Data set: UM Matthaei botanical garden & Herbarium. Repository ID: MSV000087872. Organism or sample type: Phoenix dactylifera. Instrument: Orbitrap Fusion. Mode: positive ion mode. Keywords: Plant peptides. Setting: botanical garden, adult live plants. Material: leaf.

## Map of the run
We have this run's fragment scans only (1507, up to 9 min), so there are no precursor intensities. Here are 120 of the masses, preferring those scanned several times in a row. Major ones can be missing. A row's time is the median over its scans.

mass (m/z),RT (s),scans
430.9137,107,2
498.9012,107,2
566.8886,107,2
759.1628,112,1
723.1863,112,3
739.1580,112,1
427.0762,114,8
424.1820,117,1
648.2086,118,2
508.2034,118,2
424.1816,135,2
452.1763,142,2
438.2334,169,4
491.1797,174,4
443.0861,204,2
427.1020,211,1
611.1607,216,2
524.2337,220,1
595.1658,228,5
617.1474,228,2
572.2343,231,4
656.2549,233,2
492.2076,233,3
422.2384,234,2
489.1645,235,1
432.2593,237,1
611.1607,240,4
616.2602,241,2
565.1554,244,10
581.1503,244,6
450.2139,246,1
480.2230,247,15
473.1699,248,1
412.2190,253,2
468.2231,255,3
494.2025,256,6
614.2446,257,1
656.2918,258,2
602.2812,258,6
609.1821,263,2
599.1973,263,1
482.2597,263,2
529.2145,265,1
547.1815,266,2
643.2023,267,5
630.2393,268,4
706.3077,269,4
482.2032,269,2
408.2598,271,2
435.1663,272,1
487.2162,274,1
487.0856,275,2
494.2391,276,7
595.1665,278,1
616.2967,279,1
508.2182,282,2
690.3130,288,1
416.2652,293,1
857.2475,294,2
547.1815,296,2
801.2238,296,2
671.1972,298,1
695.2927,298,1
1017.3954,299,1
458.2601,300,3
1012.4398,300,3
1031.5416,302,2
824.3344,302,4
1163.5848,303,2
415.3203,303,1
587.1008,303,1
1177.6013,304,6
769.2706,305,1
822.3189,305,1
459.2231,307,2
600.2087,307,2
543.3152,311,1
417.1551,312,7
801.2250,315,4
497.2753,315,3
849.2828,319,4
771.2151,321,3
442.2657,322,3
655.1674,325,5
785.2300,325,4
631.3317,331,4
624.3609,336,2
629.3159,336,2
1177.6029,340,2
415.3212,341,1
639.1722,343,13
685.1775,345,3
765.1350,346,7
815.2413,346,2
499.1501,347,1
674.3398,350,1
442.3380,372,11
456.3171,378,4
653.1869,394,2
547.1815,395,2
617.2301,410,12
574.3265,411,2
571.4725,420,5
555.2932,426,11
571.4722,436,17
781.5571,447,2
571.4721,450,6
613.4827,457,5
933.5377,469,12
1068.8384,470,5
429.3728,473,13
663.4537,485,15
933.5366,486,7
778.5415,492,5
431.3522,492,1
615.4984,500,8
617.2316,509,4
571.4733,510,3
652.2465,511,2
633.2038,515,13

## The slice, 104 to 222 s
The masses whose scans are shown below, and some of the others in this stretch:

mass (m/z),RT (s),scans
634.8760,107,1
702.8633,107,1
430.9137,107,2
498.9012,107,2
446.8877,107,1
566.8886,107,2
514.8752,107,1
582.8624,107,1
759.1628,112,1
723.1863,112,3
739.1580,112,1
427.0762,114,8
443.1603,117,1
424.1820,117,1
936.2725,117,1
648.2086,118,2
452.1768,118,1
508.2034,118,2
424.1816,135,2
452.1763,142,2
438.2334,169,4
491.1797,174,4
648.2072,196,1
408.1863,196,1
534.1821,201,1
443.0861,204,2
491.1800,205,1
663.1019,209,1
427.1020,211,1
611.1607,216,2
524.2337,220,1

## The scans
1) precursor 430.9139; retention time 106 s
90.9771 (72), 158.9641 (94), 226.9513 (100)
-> Likely salt cluster ion.

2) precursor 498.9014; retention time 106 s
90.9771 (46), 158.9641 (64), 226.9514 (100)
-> Likely salt cluster ion.

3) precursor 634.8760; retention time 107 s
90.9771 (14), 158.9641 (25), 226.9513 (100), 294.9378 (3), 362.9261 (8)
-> Likely salt cluster ion.

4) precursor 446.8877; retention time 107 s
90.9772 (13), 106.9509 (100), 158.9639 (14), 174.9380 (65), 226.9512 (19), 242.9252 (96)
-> Likely inorganic or metal-containing ion.

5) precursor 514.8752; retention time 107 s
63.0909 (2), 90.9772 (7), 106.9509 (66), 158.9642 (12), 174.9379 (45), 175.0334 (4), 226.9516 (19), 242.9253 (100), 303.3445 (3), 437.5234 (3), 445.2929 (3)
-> Likely inorganic or metal-containing ion.

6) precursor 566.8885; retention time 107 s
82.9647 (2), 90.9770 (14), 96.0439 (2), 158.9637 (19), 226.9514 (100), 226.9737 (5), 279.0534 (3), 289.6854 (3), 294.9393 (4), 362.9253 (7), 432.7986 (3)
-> Likely salt cluster ion.

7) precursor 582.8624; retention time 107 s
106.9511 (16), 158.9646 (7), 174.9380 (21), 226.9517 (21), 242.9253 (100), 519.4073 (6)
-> Likely inorganic or metal-containing ion.

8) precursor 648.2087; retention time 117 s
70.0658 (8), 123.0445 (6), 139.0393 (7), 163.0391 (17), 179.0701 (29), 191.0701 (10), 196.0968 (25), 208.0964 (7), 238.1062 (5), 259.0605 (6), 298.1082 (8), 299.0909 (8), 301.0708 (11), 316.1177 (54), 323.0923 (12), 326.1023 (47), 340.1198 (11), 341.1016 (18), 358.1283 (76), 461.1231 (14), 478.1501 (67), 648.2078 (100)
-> Likely formula C34H33NO12 ([M+H]+, ion C34H34NO12+).
Peaks:
- 70.0658 = C4H8N+
- 123.0445 = C7H7O2+
- 139.0393 = C7H7O3+
- 163.0391 = C9H7O3+
- 179.0701 = C10H11O3+
- 191.0701 = C11H11O3+
- 196.0968 = C10H14NO3+
- 208.0964 = C11H14NO3+
- 259.0605 = C14H11O5+
- 298.1082 = C17H16NO4+
- 299.0909 = C17H15O5+
- 301.0708 = C16H13O6+
- 316.1177 = C17H18NO5+
- 323.0923 = C19H15O5+
- 326.1023 = C18H16NO5+
- 340.1198 = C19H18NO5+
- 341.1016 = C19H17O6+
- 358.1283 = C19H20NO6+
- 461.1231 = C26H21O8+ (loss of C8H13NO4)
- 478.1501 = C26H24NO8+ (loss of C8H10O4)
- 648.2078 = precursor

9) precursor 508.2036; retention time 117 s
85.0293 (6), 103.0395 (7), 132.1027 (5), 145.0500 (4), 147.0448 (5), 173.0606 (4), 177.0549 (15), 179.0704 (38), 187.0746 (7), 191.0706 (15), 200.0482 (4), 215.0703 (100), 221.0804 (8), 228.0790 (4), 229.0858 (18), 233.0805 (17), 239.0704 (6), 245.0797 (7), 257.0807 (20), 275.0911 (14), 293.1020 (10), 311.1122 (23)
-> Likely formula C21H30O13 ([M+NH4]+, ion C21H34NO13+).
Peaks:
- 85.0293 = C4H5O2+
- 103.0395 = C4H7O3+
- 147.0448 = C9H7O2+
- 173.0606 = C11H9O2+
- 177.0549 = C10H9O3+
- 179.0704 = C10H11O3+
- 187.0746 = C12H11O2+
- 191.0706 = C11H11O3+
- 215.0703 = C13H11O3+
- 221.0804 = C12H13O4+
- 229.0858 = C14H13O3+
- 233.0805 = C13H13O4+
- 239.0704 = C15H11O3+
- 257.0807 = C15H13O4+
- 275.0911 = C15H15O5+
- 311.1122 = C15H19O7+ (loss of C6H15NO6)

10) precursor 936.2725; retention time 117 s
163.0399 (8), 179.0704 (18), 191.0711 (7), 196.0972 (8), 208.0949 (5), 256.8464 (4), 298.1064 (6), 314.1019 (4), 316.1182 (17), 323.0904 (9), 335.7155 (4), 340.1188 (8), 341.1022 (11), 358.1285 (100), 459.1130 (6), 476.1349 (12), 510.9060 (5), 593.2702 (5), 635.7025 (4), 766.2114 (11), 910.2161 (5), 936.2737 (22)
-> Ion formula probably C42H50NO23+. This ion alone may not settle the call.
Peaks:
- 163.0399 = C9H7O3+
- 179.0704 = C10H11O3+
- 191.0711 = C11H11O3+
- 196.0972 = C10H14NO3+
- 298.1064 = C17H16NO4+
- 314.1019 = C17H16NO5+
- 316.1182 = C17H18NO5+
- 323.0904 = C19H15O5+
- 340.1188 = C19H18NO5+
- 341.1022 = C19H17O6+
- 358.1285 = C19H20NO6+
- 459.1130 = C19H23O13+
- 476.1349 = C26H22NO8+
- 766.2114 = C38H38O17+•
- 936.2737 = precursor

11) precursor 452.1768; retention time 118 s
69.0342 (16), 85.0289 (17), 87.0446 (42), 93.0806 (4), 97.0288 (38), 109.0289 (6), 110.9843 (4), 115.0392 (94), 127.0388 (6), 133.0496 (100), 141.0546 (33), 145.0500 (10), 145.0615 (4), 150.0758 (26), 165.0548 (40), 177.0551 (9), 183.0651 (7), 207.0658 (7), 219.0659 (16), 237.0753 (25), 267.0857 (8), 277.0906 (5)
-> Composition C18H30NO12+; not identified further.
Peaks:
- 69.0342 = C4H5O+
- 85.0289 = C4H5O2+
- 87.0446 = C4H7O2+
- 97.0288 = C5H5O2+
- 109.0289 = C6H5O2+
- 115.0392 = C5H7O3+
- 127.0388 = C6H7O3+
- 133.0496 = C5H9O4+
- 141.0546 = C7H9O3+
- 145.0500 = C6H9O4+
- 150.0758 = C5H12NO4+
- 165.0548 = C9H9O3+
- 177.0551 = C10H9O3+
- 183.0651 = C9H11O4+
- 207.0658 = C11H11O4+
- 219.0659 = C12H11O4+
- 237.0753 = C12H13O5+
- 277.0906 = C11H17O8+ (loss of C7H13NO4)

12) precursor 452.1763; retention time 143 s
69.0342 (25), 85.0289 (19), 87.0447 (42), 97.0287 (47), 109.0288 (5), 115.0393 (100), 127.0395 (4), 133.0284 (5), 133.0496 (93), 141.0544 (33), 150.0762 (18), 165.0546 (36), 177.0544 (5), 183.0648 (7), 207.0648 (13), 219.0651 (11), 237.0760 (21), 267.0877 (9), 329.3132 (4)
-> Tentatively COc1cc(OC2OC(COC3OCC(O)(CO)C3O)C(O)C(O)C2O)ccc1O or a related isomer (C18H26O12, [M+NH4]+).
Peaks:
- 69.0342 = C4H5O+
- 85.0289 = C4H5O2+
- 87.0447 = C4H7O2+
- 97.0287 = C5H5O2+
- 109.0288 = C6H5O2+
- 115.0393 = C5H7O3+
- 133.0284 = C8H5O2+
- 133.0496 = C5H9O4+
- 141.0544 = C7H9O3+
- 150.0762 = C5H12NO4+
- 165.0546 = C9H9O3+
- 177.0544 = C10H9O3+
- 183.0648 = C9H11O4+
- 207.0648 = C11H11O4+
- 219.0651 = C12H11O4+
- 237.0760 = C12H13O5+
Structure candidates for C18H26O12 [M+NH4]+, most likely first:
- COc1cc(OC2OC(COC3OCC(O)(CO)C3O)C(O)C(O)C2O)ccc1O, p=32%
- COc1cc(OC2OC(CO)C(O)C(O)C2OC2OCC(O)(CO)C2O)ccc1O, p=5%
- none of these, p=63%

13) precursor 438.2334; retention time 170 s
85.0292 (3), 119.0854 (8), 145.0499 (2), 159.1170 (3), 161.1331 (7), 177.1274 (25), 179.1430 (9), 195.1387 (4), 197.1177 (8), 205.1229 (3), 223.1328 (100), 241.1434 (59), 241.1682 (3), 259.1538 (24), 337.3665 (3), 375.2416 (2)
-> Likely formula C19H32O10 ([M+NH4]+, ion C19H36NO10+).
Peaks:
- 119.0854 = C9H11+
- 161.1331 = C12H17+
- 177.1274 = C12H17O+
- 179.1430 = C12H19O+
- 197.1177 = C11H17O3+
- 223.1328 = C13H19O3+
- 241.1434 = C13H21O4+ (loss of C6H15NO6)
- 259.1538 = C13H23O5+ (loss of C6H13NO5)

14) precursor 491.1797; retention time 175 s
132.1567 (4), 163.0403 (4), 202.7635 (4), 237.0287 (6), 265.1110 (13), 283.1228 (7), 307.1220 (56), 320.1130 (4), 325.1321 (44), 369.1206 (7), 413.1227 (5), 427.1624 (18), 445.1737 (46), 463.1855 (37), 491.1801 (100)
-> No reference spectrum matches. Ranked ion formulas (unconfirmed): C25H28N2NaO7+, score 0.09. Mass differences fit CO to 463.1855, CH2O2 to 445.1737, CH2O2 + H2O to 427.1624.

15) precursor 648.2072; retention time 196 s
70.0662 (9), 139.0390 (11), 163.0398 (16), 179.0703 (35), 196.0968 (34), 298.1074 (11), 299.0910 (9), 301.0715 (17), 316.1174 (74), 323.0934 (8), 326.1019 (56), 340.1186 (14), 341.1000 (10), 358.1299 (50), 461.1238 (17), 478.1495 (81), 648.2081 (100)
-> Likely formula C34H33NO12 ([M+H]+, ion C34H34NO12+).
Peaks:
- 139.0390 = C7H7O3+
- 163.0398 = C9H7O3+
- 179.0703 = C10H11O3+
- 196.0968 = C10H14NO3+
- 298.1074 = C17H16NO4+
- 299.0910 = C17H15O5+
- 301.0715 = C16H13O6+
- 316.1174 = C17H18NO5+
- 323.0934 = C19H15O5+
- 326.1019 = C18H16NO5+
- 340.1186 = C19H18NO5+
- 358.1299 = C19H20NO6+
- 461.1238 = C26H21O8+ (loss of C8H13NO4)
- 478.1495 = C26H24NO8+ (loss of C8H10O4)
- 648.2081 = precursor

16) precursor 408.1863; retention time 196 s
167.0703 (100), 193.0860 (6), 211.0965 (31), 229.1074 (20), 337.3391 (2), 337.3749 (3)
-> Tentatively COc1cc(CC(O)CO)cc(OC)c1OC1OC(CO)C(O)C(O)C1O or a related isomer (C17H26O10, [M+NH4]+).
Peaks:
- 167.0703 = C9H11O3+
- 193.0860 = C11H13O3+
- 211.0965 = C11H15O4+ (loss of C6H15NO6)
- 229.1074 = C11H17O5+ (loss of C6H13NO5)
Structure candidates for C17H26O10 [M+NH4]+, most likely first:
- COc1cc(CC(O)CO)cc(OC)c1OC1OC(CO)C(O)C(O)C1O, p=32%
- Todatriol glucoside, COc1cc(CC(O)COC2OC(CO)C(O)C(O)C2O)cc(O)c1OC, p=10%
- COc1cc(CC(O)COC2OC(CO)C(O)C(O)C2O)cc(OC)c1O, p=6%
- none of these, p=52%

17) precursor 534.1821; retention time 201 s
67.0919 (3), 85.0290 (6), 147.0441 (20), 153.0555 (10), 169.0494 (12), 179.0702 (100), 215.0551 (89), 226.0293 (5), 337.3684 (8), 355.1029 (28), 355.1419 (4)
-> Ion formula probably C22H32NO14+. This ion alone may not settle the call.
Peaks:
- 85.0290 = C4H5O2+
- 147.0441 = C9H7O2+
- 153.0555 = C8H9O3+
- 169.0494 = C8H9O4+
- 179.0702 = C10H11O3+
- 215.0551 = C9H11O6+
- 355.1029 = C16H19O9+ (loss of C6H13NO5)

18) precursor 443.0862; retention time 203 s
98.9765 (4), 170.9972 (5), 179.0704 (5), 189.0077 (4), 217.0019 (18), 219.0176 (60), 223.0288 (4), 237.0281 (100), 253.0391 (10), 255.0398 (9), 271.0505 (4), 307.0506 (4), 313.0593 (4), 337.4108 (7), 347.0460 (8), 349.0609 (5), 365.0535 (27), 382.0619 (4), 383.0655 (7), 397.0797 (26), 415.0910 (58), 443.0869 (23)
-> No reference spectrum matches. Ranked ion formulas (unconfirmed): C15H25O11P2+, score 0.37. Mass differences fit CO to 415.0910, CH2O2 to 397.0797.

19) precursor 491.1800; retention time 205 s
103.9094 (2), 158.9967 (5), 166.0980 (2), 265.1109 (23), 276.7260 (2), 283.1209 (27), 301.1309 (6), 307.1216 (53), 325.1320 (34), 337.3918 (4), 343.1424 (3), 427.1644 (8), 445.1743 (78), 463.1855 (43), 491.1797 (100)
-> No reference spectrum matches. Ranked ion formulas (unconfirmed): C27H27N2O7+, score 0.59; C18H35O13S+, score 0.09. The first would be C27H26N2O7 as [M+H]+. Assuming C27H27N2O7+: assigned ions: 463.1855 C26H27N2O6+, 445.1743 C26H25N2O5+, 427.1644 C26H23N2O4+. Mass differences fit CO to 463.1855, CH2O2 to 445.1743, CH2O2 + H2O to 427.1644.

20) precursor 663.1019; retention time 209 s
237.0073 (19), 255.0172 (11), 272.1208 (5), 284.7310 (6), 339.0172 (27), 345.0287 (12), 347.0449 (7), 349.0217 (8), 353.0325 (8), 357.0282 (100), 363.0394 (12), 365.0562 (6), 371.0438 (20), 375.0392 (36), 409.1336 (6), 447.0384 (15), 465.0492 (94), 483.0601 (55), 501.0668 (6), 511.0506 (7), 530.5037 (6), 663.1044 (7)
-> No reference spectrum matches. Ranked ion formulas (unconfirmed): C29H27O16S+, score 0.83. The first would be C29H26O16S as [M+H]+. Assuming C29H27O16S+: fragments: 483.0601 C20H19O12S+, 447.0384 C20H15O10S+, 371.0438 C15H15O9S+, 365.0562 C9H17O15+, 357.0282 C14H13O9S+, 353.0325 C15H13O8S+, 349.0217 C12H13O10S+, 339.0172 C14H11O8S+, 255.0172 C7H11O8S+, 237.0073 C7H9O7S+.

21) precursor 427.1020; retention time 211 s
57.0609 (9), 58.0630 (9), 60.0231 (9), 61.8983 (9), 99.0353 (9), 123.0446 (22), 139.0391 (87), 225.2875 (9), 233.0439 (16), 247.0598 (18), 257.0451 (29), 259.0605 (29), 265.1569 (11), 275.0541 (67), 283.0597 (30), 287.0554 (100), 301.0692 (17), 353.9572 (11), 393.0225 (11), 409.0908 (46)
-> Likely formula C22H18O9 ([M+H]+, ion C22H19O9+).
Peaks:
- 123.0446 = C7H7O2+
- 139.0391 = C7H7O3+
- 233.0439 = C12H9O5+ (loss of C10H10O4)
- 247.0598 = C13H11O5+ (loss of C9H8O4)
- 257.0451 = C14H9O5+ (loss of C8H10O4)
- 259.0605 = C14H11O5+ (loss of C8H8O4)
- 275.0541 = C14H11O6+ (loss of C8H8O3)
- 283.0597 = C16H11O5+ (loss of C6H8O4)
- 287.0554 = C15H11O6+ (loss of C7H8O3)
- 409.0908 = C22H17O8+ (loss of H2O)

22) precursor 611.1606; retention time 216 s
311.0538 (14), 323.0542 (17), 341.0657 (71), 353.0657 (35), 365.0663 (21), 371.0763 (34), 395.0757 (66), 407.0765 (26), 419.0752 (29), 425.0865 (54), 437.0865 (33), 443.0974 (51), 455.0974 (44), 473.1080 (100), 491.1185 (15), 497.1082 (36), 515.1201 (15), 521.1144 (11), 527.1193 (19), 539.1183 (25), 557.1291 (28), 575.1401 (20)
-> Composition C27H31O16+; not identified further.
Peaks:
- 311.0538 = C17H11O6+
- 323.0542 = C18H11O6+
- 341.0657 = C18H13O7+
- 353.0657 = C19H13O7+
- 371.0763 = C19H15O8+
- 443.0974 = C22H19O10+ (loss of C5H12O6)
- 473.1080 = C23H21O11+ (loss of C4H10O5)
- 491.1185 = C23H23O12+ (loss of C4H8O4)
- 497.1082 = C25H21O11+
- 515.1201 = C25H23O12+
- 521.1144 = C20H25O16+ (loss of C7H6)
- 527.1193 = C26H23O12+
- 539.1183 = C27H23O12+
- 557.1291 = C27H25O13+ (loss of 3 H2O)
- 575.1401 = C27H27O14+ (loss of 2 H2O)

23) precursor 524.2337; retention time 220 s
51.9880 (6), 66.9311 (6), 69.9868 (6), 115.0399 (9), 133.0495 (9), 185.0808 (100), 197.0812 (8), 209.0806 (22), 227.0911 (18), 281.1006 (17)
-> Likely formula C22H34O13 ([M+NH4]+, ion C22H38NO13+).
Peaks:
- 115.0399 = C5H7O3+
- 133.0495 = C5H9O4+
- 185.0808 = C9H13O4+
- 197.0812 = C10H13O4+
- 209.0806 = C11H13O4+
- 227.0911 = C11H15O5+

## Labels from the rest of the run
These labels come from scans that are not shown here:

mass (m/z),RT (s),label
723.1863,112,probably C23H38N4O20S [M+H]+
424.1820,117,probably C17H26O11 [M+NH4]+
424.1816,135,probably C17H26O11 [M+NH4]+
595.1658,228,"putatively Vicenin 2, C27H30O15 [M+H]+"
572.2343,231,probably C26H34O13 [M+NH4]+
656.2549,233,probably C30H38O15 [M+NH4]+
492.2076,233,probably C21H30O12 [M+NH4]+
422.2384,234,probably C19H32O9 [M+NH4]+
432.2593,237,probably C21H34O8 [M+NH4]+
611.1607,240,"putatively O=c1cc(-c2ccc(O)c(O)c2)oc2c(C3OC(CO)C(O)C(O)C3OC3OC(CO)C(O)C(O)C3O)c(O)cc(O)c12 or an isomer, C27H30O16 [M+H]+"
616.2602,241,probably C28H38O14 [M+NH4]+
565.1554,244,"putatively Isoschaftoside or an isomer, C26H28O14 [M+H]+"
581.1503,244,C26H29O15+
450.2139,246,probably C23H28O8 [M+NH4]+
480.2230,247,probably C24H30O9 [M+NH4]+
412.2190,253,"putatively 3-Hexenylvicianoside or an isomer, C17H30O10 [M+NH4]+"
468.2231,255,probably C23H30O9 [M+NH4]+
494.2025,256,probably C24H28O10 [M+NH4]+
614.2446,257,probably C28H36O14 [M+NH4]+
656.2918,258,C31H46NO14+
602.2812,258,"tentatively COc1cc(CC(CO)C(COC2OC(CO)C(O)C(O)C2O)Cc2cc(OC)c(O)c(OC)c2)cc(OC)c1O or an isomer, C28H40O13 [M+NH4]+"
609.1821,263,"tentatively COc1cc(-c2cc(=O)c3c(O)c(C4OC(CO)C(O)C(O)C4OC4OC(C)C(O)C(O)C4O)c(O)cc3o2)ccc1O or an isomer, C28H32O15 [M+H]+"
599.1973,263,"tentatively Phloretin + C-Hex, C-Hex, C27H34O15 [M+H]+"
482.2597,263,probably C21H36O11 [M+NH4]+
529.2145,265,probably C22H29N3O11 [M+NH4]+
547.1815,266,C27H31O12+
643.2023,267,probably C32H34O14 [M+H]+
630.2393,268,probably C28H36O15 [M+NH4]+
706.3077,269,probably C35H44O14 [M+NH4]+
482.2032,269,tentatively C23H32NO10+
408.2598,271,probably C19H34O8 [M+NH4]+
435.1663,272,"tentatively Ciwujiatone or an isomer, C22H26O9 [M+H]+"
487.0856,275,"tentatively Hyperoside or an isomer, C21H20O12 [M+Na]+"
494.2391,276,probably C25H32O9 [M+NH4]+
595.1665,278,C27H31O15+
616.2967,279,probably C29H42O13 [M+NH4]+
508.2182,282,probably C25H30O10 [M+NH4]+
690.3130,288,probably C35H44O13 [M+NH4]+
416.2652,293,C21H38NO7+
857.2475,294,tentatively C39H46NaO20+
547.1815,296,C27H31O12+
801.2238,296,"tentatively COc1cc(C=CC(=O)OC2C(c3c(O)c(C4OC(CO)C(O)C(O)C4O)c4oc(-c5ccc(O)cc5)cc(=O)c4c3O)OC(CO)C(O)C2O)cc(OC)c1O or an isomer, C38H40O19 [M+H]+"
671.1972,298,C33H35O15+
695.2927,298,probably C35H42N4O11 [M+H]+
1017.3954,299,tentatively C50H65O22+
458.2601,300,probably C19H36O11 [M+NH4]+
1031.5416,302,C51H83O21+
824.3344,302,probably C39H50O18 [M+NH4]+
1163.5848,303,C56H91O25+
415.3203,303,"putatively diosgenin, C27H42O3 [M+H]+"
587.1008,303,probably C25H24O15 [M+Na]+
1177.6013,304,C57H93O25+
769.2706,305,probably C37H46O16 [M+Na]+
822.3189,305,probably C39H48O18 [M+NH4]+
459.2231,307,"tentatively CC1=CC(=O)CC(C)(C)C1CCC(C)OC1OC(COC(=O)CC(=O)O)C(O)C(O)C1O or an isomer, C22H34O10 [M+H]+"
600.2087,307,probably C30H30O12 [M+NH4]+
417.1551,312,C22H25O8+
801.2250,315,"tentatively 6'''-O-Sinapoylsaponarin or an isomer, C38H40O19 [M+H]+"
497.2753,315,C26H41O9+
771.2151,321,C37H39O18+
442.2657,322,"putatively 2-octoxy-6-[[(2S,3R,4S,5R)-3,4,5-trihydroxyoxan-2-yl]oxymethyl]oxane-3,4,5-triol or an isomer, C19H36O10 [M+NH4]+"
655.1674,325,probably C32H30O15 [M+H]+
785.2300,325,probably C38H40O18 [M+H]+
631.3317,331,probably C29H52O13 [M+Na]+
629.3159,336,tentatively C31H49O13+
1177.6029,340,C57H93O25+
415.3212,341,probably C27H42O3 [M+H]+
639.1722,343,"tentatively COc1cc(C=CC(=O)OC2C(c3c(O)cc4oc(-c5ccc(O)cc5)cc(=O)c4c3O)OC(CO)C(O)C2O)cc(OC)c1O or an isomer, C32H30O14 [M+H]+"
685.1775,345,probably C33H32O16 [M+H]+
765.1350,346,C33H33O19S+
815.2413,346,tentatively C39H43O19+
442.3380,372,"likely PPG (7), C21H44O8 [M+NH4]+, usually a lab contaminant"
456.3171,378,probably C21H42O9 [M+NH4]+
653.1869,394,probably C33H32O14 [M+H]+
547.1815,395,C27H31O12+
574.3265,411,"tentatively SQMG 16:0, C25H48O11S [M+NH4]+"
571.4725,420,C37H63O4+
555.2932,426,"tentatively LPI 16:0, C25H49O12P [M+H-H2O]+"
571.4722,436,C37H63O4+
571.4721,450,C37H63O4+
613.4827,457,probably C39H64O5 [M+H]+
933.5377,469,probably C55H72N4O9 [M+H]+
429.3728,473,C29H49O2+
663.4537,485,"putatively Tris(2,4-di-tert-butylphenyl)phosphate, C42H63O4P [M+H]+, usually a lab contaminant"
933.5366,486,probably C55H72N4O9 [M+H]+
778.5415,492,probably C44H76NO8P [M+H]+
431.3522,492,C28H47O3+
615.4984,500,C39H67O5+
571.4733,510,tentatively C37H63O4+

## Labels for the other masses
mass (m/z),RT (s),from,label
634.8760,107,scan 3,probably a salt cluster ion
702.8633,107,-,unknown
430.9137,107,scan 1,probably a salt cluster ion
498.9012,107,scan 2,probably a salt cluster ion
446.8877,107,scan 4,probably an inorganic or metal-containing ion
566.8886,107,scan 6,probably a salt cluster ion
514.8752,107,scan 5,probably an inorganic or metal-containing ion
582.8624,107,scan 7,probably an inorganic or metal-containing ion
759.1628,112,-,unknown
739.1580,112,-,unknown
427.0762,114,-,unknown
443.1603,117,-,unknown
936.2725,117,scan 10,tentatively C42H50NO23+
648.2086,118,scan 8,probably C34H33NO12 [M+H]+
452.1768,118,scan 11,C18H30NO12+
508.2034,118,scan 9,probably C21H30O13 [M+NH4]+
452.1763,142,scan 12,"tentatively COc1cc(OC2OC(COC3OCC(O)(CO)C3O)C(O)C(O)C2O)ccc1O or an isomer, C18H26O12 [M+NH4]+"
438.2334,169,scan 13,probably C19H32O10 [M+NH4]+
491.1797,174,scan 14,unknown
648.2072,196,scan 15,probably C34H33NO12 [M+H]+
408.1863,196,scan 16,"tentatively COc1cc(CC(O)CO)cc(OC)c1OC1OC(CO)C(O)C(O)C1O or an isomer, C17H26O10 [M+NH4]+"
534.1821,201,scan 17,tentatively C22H32NO14+
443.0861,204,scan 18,unknown
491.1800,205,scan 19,unknown
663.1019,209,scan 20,unknown
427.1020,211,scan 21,probably C22H18O9 [M+H]+
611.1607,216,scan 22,C27H31O16+
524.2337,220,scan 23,probably C22H34O13 [M+NH4]+
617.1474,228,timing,probably [M+Na]+ of the molecule that gives 595.1658 (putatively Vicenin 2)
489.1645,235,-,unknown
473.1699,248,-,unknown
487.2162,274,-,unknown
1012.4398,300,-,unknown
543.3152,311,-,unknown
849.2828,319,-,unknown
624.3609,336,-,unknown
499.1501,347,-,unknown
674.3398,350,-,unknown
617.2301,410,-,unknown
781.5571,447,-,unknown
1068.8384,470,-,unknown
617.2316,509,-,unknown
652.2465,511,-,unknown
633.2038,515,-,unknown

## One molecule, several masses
- At 228 s, 2 masses probably come from one molecule, putatively Vicenin 2 (C27H30O15): 595.1658 [M+H]+ and 617.1474 [M+Na]+.